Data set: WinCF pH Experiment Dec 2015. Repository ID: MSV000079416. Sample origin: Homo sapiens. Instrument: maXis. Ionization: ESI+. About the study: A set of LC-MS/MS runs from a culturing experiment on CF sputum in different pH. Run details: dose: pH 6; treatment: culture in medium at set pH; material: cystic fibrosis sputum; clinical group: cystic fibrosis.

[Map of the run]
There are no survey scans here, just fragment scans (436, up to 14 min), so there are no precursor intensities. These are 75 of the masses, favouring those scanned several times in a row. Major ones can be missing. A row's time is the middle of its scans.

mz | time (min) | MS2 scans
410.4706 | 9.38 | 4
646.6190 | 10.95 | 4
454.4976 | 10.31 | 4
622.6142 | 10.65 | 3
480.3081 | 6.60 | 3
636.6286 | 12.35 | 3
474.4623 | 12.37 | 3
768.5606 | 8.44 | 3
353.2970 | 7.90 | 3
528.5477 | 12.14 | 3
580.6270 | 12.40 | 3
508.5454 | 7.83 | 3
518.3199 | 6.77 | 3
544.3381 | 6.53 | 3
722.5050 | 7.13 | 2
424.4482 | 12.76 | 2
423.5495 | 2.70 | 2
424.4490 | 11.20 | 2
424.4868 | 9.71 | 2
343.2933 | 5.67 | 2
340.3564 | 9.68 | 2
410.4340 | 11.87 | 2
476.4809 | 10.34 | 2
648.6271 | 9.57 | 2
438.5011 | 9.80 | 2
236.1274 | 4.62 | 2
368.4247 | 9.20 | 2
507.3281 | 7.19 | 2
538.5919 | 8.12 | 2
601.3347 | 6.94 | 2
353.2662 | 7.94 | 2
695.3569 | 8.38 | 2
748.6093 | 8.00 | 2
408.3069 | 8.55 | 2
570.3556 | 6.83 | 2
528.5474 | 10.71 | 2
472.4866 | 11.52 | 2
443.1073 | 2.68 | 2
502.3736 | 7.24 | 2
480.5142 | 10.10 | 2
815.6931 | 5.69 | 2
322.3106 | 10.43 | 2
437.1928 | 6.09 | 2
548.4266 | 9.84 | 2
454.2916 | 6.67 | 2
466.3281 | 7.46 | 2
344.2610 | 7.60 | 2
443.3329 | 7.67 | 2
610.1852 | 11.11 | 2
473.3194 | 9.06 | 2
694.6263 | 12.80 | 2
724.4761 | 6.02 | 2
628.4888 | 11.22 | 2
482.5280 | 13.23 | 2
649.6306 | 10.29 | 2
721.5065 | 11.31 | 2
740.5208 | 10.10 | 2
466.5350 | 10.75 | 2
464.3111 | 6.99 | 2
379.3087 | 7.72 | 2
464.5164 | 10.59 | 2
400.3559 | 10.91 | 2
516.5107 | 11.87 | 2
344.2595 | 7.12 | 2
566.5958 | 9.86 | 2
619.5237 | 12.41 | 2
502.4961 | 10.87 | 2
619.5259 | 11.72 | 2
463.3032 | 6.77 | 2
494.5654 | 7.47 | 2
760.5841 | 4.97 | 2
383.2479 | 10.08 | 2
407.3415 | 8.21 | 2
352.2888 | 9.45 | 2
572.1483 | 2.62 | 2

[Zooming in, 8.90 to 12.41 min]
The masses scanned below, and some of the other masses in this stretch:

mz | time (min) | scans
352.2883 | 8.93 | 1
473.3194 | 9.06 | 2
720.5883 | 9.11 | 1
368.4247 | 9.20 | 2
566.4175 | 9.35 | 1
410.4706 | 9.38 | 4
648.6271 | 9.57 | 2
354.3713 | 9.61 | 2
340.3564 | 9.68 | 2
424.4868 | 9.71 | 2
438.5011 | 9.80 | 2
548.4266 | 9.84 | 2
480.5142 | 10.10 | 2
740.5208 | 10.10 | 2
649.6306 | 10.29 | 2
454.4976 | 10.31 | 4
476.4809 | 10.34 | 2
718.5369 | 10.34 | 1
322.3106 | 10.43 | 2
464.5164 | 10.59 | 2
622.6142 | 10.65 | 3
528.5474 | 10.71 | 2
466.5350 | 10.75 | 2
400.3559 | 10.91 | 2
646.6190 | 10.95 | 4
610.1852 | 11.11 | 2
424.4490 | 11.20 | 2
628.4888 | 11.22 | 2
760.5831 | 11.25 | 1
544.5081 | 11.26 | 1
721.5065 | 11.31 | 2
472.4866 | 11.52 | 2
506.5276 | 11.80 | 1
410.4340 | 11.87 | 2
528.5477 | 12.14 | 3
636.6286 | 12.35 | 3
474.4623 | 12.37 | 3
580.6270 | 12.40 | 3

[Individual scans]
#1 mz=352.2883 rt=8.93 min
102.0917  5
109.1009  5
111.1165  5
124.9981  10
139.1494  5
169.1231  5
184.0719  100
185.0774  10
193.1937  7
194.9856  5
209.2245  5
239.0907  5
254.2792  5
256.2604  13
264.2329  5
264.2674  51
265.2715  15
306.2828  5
Small ions: 111.1165 C8H15+, 102.0917 C5H12NO+.

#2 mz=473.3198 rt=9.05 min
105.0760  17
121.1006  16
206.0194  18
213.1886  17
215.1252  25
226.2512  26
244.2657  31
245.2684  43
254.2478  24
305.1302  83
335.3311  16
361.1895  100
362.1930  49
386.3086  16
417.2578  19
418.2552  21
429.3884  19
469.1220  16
Losses from the precursor: C4H8 to 417.2578. Small ions: 121.1006 C9H13+.

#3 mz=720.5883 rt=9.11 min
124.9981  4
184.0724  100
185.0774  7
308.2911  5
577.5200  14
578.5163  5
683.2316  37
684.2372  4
ether phosphatidylcholine; PC O-32:0; C40H82NO7P; [M+H]+.
Annotated peaks:
  577.5200: C37H69O4+

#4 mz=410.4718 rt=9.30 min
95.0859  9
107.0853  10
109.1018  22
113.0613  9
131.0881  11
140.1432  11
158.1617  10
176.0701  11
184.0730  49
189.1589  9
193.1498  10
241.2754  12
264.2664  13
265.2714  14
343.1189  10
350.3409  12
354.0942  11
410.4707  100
Small ions: 140.1432 C9H18N+, 109.1018 C8H13+, 107.0853 C8H11+, 95.0859 C7H11+.

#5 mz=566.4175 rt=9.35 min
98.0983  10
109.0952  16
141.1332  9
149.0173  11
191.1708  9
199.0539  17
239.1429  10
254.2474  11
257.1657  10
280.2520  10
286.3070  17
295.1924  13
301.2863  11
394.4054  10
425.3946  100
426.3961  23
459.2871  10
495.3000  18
Level 3: LPE 24:0 | C29H60NO7P | [M+H]+.
Annotated peaks:
  239.1429: C17H19O+
  254.2474: C16H32NO+
  301.2863: C22H37+
  394.4054: C26H52NO+ loss of C3H9O6P
  425.3946: C27H53O3+ loss of C2H8NO4P

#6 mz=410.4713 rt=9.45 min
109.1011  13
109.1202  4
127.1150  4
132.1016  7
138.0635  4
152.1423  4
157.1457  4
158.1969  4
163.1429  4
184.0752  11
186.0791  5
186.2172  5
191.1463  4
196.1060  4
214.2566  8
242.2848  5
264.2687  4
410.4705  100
Small ions: 163.1429 C7H19N2O2+, 152.1423 C10H18N+, 109.1011 C8H13+.

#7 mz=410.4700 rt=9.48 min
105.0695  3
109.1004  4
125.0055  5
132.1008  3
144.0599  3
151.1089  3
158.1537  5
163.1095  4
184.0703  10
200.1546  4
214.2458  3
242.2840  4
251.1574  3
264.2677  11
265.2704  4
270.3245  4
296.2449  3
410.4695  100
Small ions: 109.1004 C8H13+, 105.0695 C8H9+.

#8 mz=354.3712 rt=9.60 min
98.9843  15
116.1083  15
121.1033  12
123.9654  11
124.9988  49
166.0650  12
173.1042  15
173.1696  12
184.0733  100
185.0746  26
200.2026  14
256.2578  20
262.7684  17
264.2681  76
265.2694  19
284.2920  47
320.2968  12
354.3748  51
No confident match or formula.

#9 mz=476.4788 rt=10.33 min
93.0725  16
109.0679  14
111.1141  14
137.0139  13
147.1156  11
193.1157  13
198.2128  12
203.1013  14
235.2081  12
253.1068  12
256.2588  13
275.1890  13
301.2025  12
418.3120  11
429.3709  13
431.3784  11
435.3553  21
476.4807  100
Best ion formula, uncertain: C30H63NNaO+. This ion alone may not settle the call. Much of the strong signal is not assigned to this ion.

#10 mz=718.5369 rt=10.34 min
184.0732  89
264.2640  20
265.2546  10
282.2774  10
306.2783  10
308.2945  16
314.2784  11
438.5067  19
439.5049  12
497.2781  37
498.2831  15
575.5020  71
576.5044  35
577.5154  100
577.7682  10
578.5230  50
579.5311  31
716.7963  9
Ion formula C39H77NO8P+; adduct and structure open. (p = 0.99). Likely class: Glycerophospholipids.
Annotated peaks:
  282.2774: C18H36NO+
  306.2783: C20H36NO+
  308.2945: C20H38NO+
  575.5020: C37H67O4+
  577.5154: C37H69O4+ loss of C2H8NO4P
  578.5230: C33H73NO4P+ loss of C6H4O4
  579.5311: C37H71O4+ loss of C2H6NO4P

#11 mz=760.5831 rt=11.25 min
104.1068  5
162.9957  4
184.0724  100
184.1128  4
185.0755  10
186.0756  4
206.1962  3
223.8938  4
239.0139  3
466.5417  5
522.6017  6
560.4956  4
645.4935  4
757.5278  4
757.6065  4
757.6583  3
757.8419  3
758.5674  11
PC 34:1, C42H82NO8P, [M+H]+; phosphatidylcholine by its class-specific fragments.
Annotated peaks:
  104.1068: C5H14NO+

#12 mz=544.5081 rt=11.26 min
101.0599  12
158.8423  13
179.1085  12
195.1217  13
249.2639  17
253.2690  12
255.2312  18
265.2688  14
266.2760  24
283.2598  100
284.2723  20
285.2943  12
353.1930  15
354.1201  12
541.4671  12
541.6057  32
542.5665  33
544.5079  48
Small ions: 101.0599 C5H9O2+.

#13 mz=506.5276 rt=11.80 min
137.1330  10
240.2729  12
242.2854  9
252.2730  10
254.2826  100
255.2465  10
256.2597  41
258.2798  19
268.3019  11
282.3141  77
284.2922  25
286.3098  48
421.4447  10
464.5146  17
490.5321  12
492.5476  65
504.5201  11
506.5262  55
Best ion formula, uncertain: C34H68NO+. (p = 0.80).
Annotated peaks:
  137.1330: C10H17+
  254.2826: C17H36N+
  258.2798: C16H36NO+
  282.3141: C19H40N+
  284.2922: C18H38NO+
  286.3098: C18H40NO+
  464.5146: C32H66N+ loss of C2H2O

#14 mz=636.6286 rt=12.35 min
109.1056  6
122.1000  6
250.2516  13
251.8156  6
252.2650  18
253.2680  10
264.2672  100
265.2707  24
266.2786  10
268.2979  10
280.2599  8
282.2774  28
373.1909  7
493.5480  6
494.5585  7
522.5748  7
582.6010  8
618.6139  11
Fragments are those of a ceramide. Mass fits Cer 18:1;O2/23:0, C41H81NO3, as [M+H]+.
Annotated peaks:
  250.2516: C17H32N+
  264.2672: C18H34N+
  268.2979: C18H38N+
  282.2774: C18H36NO+
  618.6139: C41H80NO2+ loss of H2O

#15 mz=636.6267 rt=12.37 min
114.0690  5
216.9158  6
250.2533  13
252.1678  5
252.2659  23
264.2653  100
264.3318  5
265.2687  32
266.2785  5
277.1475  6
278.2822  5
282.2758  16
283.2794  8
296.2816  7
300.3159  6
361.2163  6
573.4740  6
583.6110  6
ceramide; Cer 18:1;O2/23:0; C41H81NO3; [M+H]+.
Annotated peaks:
  250.2533: C17H32N+
  252.2659: C17H34N+
  278.2822: C19H36N+

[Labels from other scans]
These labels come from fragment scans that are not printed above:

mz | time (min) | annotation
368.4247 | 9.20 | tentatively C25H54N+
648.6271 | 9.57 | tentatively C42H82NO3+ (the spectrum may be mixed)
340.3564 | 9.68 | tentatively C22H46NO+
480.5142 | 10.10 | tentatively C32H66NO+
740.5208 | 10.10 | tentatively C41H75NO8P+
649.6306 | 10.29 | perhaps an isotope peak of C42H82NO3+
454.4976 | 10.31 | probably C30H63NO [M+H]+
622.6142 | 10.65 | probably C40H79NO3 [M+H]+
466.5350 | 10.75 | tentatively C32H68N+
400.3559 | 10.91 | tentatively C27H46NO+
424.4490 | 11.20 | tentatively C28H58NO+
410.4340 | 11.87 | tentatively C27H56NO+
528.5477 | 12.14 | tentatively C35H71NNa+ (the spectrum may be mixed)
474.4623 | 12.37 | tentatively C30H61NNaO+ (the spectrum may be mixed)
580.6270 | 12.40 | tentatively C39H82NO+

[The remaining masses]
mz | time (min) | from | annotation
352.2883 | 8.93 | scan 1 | unassigned
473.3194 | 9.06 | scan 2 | unassigned
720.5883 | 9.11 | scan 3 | PC O-32:0, C40H82NO7P [M+H]+
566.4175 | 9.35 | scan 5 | LPE 24:0, C29H60NO7P [M+H]+
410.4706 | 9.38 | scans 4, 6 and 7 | unassigned
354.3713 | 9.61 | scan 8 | unassigned
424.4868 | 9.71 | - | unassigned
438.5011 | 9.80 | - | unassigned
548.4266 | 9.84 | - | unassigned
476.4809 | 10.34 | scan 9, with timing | probably [M+Na]+ of the molecule that gives 454.4976 (C30H63NO)
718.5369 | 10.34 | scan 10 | C39H77NO8P+
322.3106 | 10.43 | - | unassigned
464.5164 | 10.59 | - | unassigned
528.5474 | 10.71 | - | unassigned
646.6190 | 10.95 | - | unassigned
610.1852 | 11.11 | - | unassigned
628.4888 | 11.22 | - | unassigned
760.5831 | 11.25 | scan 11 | PC 34:1, C42H82NO8P [M+H]+
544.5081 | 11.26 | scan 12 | unassigned
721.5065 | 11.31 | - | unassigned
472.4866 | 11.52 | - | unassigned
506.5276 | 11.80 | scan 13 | tentatively C34H68NO+
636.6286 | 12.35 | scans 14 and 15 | Cer 18:1;O2/23:0, C41H81NO3 [M+H]+

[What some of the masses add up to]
- At 10.31 min, 2 masses probably come from one molecule, C30H63NO: 454.4976 [M+H]+ and 476.4809 [M+Na]+.